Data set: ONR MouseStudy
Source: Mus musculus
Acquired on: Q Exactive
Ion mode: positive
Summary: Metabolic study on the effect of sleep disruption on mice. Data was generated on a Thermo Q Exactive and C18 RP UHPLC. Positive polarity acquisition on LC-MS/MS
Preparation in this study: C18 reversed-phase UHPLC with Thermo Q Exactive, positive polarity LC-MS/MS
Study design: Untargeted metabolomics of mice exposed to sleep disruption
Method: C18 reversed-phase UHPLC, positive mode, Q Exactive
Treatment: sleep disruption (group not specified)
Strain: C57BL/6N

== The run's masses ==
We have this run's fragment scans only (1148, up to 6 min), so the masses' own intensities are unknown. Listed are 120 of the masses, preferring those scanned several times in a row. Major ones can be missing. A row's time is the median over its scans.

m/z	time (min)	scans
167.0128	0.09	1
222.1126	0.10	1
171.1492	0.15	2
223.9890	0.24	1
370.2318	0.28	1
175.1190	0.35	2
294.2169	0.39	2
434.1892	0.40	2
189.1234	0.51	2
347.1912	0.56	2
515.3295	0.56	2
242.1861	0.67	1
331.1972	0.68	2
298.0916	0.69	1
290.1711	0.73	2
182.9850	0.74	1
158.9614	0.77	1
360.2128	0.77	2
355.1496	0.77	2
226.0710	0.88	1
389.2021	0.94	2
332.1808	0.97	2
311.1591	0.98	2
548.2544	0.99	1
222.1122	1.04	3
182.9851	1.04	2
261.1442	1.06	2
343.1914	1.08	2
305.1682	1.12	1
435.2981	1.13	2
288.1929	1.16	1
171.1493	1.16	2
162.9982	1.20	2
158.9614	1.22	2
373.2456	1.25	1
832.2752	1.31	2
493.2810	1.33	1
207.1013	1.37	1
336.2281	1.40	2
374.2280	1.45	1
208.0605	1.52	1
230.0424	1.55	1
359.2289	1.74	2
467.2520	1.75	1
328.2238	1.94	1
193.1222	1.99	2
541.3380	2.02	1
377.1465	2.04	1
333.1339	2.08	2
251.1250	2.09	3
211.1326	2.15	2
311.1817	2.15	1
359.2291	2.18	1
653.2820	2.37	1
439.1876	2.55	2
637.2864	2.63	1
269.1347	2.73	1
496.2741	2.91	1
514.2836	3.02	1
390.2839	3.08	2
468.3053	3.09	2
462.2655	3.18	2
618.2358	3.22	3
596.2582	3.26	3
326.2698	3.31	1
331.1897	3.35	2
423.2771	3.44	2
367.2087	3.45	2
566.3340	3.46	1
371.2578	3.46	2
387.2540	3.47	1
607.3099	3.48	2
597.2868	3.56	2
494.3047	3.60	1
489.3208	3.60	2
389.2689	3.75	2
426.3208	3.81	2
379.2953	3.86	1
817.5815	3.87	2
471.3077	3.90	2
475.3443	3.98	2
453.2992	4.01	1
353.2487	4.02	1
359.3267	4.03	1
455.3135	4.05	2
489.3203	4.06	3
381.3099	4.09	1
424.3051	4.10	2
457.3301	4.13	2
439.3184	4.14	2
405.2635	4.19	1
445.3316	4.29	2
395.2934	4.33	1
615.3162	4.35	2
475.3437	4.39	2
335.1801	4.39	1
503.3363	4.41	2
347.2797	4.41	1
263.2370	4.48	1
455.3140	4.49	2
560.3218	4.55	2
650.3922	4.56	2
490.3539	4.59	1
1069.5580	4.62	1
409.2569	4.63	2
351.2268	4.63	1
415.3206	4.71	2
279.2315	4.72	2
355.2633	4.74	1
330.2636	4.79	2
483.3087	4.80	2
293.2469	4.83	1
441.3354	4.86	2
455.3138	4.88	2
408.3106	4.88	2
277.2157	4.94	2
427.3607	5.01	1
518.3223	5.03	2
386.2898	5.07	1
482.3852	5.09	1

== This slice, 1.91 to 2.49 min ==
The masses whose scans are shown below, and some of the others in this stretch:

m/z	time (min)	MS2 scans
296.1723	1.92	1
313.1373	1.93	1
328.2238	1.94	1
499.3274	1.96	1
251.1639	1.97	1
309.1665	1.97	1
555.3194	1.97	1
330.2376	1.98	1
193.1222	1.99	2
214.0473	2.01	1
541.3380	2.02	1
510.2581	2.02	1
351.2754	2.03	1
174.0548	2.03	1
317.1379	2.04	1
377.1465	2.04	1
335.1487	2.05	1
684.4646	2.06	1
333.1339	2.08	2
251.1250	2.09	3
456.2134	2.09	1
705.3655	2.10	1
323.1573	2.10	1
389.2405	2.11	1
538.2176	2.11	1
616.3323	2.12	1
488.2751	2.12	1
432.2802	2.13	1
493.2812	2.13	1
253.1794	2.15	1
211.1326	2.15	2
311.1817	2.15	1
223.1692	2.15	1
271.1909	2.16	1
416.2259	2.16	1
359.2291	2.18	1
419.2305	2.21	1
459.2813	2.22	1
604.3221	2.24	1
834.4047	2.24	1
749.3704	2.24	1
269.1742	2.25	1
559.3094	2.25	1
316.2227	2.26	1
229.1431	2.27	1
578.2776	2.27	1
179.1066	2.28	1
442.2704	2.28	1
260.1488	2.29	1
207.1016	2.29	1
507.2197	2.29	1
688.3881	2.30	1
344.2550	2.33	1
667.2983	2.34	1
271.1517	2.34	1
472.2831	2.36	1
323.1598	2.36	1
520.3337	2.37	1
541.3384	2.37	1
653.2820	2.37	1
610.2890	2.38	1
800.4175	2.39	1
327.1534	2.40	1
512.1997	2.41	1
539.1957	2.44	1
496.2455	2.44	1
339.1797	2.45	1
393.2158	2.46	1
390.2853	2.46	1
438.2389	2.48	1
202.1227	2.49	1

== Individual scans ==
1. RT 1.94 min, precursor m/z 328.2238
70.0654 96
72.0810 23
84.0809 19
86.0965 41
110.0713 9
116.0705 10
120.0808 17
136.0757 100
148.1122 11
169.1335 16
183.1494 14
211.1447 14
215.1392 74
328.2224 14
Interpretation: Tentatively Ile-Pro-Val, CCC(C)C(N)C(=O)N1CCCC1C(=O)NC(C(=O)O)C(C)C or a related isomer (C16H29N3O4, [M+H]+).

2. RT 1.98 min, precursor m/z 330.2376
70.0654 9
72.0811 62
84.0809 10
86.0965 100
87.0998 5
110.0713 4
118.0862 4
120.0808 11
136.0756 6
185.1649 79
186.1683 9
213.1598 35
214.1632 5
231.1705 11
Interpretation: C16H32N3O4+; most likely C16H31N3O4 as [M+H]+. No structure assigned.
Chance of each structure for C16H31N3O4 [M+H]+:
  Leu-Val-Val, CC(C)CC(N)C(=O)NC(C(=O)NC(C(=O)O)C(C)C)C(C)C (0.11)
  Ile-Val-Val, CCC(C)C(N)C(=O)NC(C(=O)NC(C(=O)O)C(C)C)C(C)C (0.05)
  Val-Ile-Val, CCC(C)C(NC(=O)C(N)C(C)C)C(=O)NC(C(=O)O)C(C)C (0.05)
  Val-Leu-Val, CC(C)CC(NC(=O)C(N)C(C)C)C(=O)NC(C(=O)O)C(C)C (0.03)
  not listed (0.76)

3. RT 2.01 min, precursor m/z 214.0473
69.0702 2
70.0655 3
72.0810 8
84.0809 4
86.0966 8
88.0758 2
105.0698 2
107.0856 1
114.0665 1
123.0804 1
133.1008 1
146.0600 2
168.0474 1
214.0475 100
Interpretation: Tentative composition C10H9NNaO3+.

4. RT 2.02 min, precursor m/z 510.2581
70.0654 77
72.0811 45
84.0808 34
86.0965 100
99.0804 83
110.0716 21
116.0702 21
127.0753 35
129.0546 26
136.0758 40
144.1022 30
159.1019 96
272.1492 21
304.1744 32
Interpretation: Fragments with one fitting formula: 116.0702 C5H10NO2+, 86.0965 C5H12N+, 84.0808 C5H10N+, 72.0811 C4H10N+, 70.0654 C4H8N+.

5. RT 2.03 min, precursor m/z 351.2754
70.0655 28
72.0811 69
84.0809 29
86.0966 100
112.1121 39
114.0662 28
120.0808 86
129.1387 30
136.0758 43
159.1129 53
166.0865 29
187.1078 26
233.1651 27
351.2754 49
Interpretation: Fragments with one fitting formula: 129.1387 C7H17N2+, 120.0808 C8H10N+, 112.1121 C7H14N+, 86.0966 C5H12N+, 72.0811 C4H10N+. Candidate ion formulas, none certain: C19H35N4O2+, score 0.17.

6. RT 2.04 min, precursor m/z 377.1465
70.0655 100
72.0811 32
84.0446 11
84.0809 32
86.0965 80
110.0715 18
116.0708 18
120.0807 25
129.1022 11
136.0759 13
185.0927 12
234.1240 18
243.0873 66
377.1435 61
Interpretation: Tentatively Riboflavin, Cc1cc2nc3c(=O)[nH]c(=O)nc-3n(CC(O)C(O)C(O)CO)c2cc1C (C17H20N4O6, [M+H]+). This scan alone may not settle the call.
Chance of each structure for C17H20N4O6 [M+H]+:
  Riboflavin, Cc1cc2nc3c(=O)[nH]c(=O)nc-3n(CC(O)C(O)C(O)CO)c2cc1C (0.56)
  Cc1cc2nc3[nH]c(=O)n(CC(O)C(O)C(O)CO)c(=O)c3nc2cc1C (0.10)
  Cc1cc2nc(-c3nnco3)c(=O)n(CC(O)C(O)C(O)CO)c2cc1C (0.07)
  Cc1cccc2c1nc1c(=O)n(C)c(=O)nc-1n2CC(O)C(O)C(O)CO (0.05)
  not listed (0.22)

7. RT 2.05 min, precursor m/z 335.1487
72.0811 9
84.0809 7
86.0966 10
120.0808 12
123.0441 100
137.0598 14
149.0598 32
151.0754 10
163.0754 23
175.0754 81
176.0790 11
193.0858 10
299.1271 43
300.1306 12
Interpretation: Precursor loses 2 H2O to 299.1271. Fragments with one fitting formula: 120.0808 C8H10N+, 86.0966 C5H12N+, 84.0809 C5H10N+, 72.0811 C4H10N+.

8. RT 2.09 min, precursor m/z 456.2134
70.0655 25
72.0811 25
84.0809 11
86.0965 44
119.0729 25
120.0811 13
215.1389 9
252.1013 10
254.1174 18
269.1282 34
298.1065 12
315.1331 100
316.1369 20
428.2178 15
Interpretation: Precursor loses CO to 428.2178. Tentatively Renieramide, CC(C)CC1NC(=O)C(N)Cc2ccc(O)c(c2)Oc2ccc(cc2)CC(C(=O)O)NC1=O or a related isomer (C24H29N3O6, [M+H]+).
Chance of each structure for C24H29N3O6 [M+H]+:
  Renieramide, CC(C)CC1NC(=O)C(N)Cc2ccc(O)c(c2)Oc2ccc(cc2)CC(C(=O)O)NC1=O (0.41)
  CCC(C)C1NC(=O)C(N)Cc2ccc(O)c(c2)Oc2ccc(cc2)CC(C(=O)O)NC1=O (in silico) (0.03)
  not listed (0.56)

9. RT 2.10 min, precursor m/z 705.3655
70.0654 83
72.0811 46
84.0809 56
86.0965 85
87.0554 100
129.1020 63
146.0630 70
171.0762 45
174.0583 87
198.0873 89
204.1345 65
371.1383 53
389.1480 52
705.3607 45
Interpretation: Fragments with one fitting formula: 87.0554 C3H7N2O+, 86.0965 C5H12N+, 84.0809 C5H10N+, 72.0811 C4H10N+, 70.0654 C4H8N+.

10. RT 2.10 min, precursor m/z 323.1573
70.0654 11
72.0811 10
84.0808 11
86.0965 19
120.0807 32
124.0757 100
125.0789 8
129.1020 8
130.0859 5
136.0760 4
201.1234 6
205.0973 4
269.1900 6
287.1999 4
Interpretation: Tentative composition C16H23N2O5+.

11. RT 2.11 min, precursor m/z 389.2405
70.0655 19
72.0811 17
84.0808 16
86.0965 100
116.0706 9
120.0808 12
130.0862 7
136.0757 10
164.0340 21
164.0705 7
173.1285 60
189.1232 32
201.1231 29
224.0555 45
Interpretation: C17H33N4O6+; most likely C17H32N4O6 as [M+H]+. No structure assigned.
Chance of each structure for C17H32N4O6 [M+H]+:
  CC(C)CC(NC(=O)C(N)CO)C(=O)NC(CC(C)C)C(=O)NCC(=O)O (in silico) (0.12)
  CCC(C)C(NC(=O)C(N)CO)C(=O)NC(CC(C)C)C(=O)NCC(=O)O (in silico) (0.03)
  not listed (0.85)

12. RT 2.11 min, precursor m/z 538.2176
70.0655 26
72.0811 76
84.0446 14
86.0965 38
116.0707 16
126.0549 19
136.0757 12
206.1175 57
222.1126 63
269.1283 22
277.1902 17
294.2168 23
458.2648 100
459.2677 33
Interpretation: C25H36N3O8S+; most likely C25H35N3O8S as [M+H]+. No structure assigned.

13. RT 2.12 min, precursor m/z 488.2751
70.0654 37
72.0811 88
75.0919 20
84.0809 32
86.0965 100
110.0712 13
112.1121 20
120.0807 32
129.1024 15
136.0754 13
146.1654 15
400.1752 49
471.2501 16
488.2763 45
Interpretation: Precursor loses NH3 to 471.2501. C26H38N3O6+; most likely C26H37N3O6 as [M+H]+. No structure assigned. This scan alone may not settle the call.

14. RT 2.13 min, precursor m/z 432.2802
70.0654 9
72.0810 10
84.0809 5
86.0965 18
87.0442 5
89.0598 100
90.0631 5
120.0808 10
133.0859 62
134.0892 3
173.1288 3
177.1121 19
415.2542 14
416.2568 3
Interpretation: Precursor loses NH3 to 415.2542. [M+NH4]+ of C18H38O10, probably Nonaethylene glycol, OCCOCCOCCOCCOCCOCCOCCOCCOCCO.
Chance of each structure for C18H38O10 [M+NH4]+:
  Nonaethylene glycol, OCCOCCOCCOCCOCCOCCOCCOCCOCCO (0.83)
  not listed (0.17)

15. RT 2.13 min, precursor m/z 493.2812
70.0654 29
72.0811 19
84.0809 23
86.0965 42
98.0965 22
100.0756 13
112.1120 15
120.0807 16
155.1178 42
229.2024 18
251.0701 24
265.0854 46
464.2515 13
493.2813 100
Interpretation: Tentative composition C28H37N4O4+.
Chance of each structure for C28H36N4O4 [M+H]+:
  O=C1C2c3cc(ccc3OC2c2ccc(O)cc2)C2CC(O)=NCCCN1CCCCNCCCN2 (0.21)
  not listed (0.79)

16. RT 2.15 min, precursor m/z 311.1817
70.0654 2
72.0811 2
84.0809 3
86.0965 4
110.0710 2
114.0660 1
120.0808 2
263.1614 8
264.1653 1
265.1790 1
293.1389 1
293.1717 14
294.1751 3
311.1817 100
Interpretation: Precursor loses H2O to 293.1717. Fragments with one fitting formula: 86.0965 C5H12N+, 84.0809 C5H10N+, 72.0811 C4H10N+, 70.0654 C4H8N+. Candidate ion formulas, none certain: C12H27N2O7+, score 0.31.

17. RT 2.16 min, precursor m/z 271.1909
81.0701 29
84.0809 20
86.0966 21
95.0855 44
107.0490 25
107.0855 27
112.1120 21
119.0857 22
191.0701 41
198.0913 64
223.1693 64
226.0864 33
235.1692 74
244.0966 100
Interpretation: Precursor loses 2 H2O to 235.1692. Fragments with one fitting formula: 112.1120 C7H14N+, 107.0855 C8H11+, 95.0855 C7H11+, 86.0966 C5H12N+, 81.0701 C6H9+.

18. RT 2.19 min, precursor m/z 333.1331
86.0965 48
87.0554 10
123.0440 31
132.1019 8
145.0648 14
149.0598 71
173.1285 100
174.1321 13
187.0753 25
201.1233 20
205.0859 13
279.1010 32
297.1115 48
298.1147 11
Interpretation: Precursor loses 2 H2O to 297.1115, 3 H2O to 279.1010, C6H10O4 to 187.0753. Fragments with one fitting formula: 87.0554 C3H7N2O+, 86.0965 C5H12N+.

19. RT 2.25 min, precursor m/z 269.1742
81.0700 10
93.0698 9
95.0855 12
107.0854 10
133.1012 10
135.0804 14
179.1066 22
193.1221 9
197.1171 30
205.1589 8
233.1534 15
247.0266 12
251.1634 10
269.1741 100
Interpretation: Precursor loses H2O to 251.1634, 2 H2O to 233.1534, CH2O2 + H2O to 205.1589. Fragments with one fitting formula: 107.0854 C8H11+, 95.0855 C7H11+, 93.0698 C7H9+, 81.0700 C6H9+.

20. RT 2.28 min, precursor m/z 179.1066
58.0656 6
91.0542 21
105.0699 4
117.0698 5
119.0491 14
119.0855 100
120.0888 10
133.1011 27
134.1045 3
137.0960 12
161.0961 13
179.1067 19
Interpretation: Precursor loses H2O to 161.0961, C2H2O to 137.0960, C2H4O2 to 119.0855. C11H15O2+; most likely C11H14O2 as [M+H]+. No structure assigned.

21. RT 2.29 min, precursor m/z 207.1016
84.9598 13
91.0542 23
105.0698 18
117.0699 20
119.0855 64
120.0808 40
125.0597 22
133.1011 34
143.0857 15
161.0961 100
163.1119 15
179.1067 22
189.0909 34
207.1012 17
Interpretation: Precursor loses H2O to 189.0909, CO to 179.1067, CH2O2 to 161.0961, CH2O2 + H2O to 143.0857. Fragments with one fitting formula: 143.0857 C11H11+, 119.0855 C9H11+, 117.0699 C9H9+, 105.0698 C8H9+, 91.0542 C7H7+.

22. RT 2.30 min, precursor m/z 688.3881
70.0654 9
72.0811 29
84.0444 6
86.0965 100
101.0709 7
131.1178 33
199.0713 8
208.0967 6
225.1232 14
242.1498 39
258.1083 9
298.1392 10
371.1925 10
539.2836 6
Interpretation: C30H54N7O11+; most likely C30H53N7O11 as [M+H]+. No structure assigned.

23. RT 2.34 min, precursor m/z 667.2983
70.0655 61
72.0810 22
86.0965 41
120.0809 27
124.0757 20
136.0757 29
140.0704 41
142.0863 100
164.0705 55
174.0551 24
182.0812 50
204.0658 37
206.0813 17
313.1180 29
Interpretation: Tentative composition C34H43N4O10+.

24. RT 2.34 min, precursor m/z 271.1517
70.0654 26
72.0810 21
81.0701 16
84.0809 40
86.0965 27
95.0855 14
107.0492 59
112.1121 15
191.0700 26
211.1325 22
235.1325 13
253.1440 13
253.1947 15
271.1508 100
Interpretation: Tentative composition C17H20NO2+. The selected precursor is its M+1 isotope peak.

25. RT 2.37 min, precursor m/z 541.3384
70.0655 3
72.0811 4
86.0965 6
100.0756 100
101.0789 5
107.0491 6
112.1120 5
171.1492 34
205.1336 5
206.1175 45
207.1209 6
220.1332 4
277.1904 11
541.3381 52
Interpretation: Tentative composition C30H45N4O5+. Class: Phenols.

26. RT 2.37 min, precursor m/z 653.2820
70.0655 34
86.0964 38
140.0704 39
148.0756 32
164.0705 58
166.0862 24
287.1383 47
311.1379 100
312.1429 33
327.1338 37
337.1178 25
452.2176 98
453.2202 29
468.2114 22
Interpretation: Tentative composition C33H41N4O10+.

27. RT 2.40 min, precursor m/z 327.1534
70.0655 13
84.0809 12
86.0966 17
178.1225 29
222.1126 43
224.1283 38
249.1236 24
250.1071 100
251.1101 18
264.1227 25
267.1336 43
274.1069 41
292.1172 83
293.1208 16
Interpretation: Precursor loses H2O + NH3 to 292.1172, C2H4O2 to 267.1336. Tentative composition C15H23N2O6+.

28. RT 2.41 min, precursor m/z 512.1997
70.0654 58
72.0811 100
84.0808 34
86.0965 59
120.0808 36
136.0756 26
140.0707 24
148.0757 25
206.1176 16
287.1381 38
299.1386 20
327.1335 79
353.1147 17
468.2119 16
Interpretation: Precursor loses CO2 to 468.2119. Tentative composition C26H30N3O8+. This scan alone may not settle the call.

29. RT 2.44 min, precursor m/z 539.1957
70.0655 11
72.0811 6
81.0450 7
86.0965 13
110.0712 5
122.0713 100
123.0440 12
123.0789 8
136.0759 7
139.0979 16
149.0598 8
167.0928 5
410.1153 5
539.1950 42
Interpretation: Fragments with one fitting formula: 86.0965 C5H12N+, 81.0450 C4H5N2+, 72.0811 C4H10N+, 70.0655 C4H8N+. Candidate ion formulas, none certain: C33H28N2NaO4+, score 0.30.

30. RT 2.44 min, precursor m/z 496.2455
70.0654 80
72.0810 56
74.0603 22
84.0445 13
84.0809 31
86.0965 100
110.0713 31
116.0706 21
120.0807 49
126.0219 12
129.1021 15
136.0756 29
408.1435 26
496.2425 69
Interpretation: Tentative composition C27H34N3O6+.
Chance of each structure for C27H33N3O6 [M+H]+:
  COc1c2ccc(c1OC)Oc1cc(ccc1O)C=CC(=O)NCCCNCCCCNC(=O)C=C2 (0.09)
  COc1cc2cc(OC)c1C=CC(=O)NCCCCNCCCNC(=O)C=Cc1ccc(O)c(c1)O2 (0.05)
  COc1cc2ccc1Oc1cc(cc(OC)c1O)C=CC(=O)NCCCCNCCCNC(=O)C=C2 (in silico) (0.04)
  not listed (0.82)

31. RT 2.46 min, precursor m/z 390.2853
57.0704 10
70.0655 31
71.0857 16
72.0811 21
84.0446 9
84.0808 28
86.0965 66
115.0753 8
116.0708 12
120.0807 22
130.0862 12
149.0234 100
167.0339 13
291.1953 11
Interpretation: Tentative composition C20H40NO6+. This scan alone may not settle the call.

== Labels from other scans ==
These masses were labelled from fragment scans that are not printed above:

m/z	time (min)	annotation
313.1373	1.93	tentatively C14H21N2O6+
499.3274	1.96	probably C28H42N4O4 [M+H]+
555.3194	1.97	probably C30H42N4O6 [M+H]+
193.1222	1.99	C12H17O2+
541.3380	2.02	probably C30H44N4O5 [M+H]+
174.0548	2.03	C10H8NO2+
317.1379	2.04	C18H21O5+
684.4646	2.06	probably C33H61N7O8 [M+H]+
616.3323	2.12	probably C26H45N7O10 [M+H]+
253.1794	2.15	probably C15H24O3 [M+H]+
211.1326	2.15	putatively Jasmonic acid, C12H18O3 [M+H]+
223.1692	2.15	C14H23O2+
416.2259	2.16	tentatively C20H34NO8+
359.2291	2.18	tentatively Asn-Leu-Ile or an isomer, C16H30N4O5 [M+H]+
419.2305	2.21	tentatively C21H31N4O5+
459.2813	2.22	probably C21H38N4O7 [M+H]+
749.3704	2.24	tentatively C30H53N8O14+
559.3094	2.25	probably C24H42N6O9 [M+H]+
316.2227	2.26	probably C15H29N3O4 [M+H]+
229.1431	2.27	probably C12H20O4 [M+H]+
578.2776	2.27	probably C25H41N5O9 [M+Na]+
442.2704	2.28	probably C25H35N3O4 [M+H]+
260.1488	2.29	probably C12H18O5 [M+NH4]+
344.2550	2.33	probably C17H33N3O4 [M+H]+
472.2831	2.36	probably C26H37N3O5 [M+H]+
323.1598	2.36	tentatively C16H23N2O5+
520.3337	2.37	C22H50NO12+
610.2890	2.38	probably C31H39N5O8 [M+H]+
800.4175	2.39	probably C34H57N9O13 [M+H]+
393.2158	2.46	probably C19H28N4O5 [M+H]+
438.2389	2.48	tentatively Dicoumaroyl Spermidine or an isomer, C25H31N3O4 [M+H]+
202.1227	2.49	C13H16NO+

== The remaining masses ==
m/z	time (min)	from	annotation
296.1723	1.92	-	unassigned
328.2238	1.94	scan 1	tentatively Ile-Pro-Val or an isomer, C16H29N3O4 [M+H]+
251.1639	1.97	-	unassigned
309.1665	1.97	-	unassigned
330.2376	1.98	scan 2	probably C16H31N3O4 [M+H]+
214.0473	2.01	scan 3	tentatively C10H9NNaO3+
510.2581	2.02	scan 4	unassigned
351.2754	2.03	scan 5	unassigned
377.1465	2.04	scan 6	tentatively Riboflavin, C17H20N4O6 [M+H]+
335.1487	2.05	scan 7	unassigned
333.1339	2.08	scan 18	unassigned
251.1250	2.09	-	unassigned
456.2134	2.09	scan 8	tentatively Renieramide or an isomer, C24H29N3O6 [M+H]+
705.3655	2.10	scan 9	unassigned
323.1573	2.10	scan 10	tentatively C16H23N2O5+
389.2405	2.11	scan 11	probably C17H32N4O6 [M+H]+
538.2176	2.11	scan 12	probably C25H35N3O8S [M+H]+
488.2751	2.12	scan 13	probably C26H37N3O6 [M+H]+
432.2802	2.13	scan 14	likely Nonaethylene glycol, C18H38O10 [M+NH4]+, usually a lab contaminant
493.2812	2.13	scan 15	tentatively C28H37N4O4+
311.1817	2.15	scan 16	unassigned
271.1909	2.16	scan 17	unassigned
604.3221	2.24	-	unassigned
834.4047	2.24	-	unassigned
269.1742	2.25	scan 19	unassigned
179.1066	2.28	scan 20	probably C11H14O2 [M+H]+
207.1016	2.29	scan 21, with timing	probably [M+H-2H2O]+ of the molecule that gives 260.1488 (C12H18O5)
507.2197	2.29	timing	probably [2M+Na]+ of the molecule that gives 260.1488 (C12H18O5)
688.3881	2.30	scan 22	probably C30H53N7O11 [M+H]+
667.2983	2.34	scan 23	tentatively C34H43N4O10+
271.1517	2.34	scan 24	perhaps an isotope peak of C17H20NO2+
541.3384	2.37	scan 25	tentatively C30H45N4O5+
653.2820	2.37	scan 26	tentatively C33H41N4O10+
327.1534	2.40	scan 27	tentatively C15H23N2O6+
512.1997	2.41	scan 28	tentatively C26H30N3O8+
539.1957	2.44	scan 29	unassigned
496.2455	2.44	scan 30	tentatively C27H34N3O6+
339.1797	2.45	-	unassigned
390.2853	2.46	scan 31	tentatively C20H40NO6+

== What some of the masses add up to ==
- At 2.29 min, 3 masses probably come from one molecule, C12H18O5: 260.1488 [M+NH4]+, 207.1016 [M+H-2H2O]+ and 507.2197 [2M+Na]+.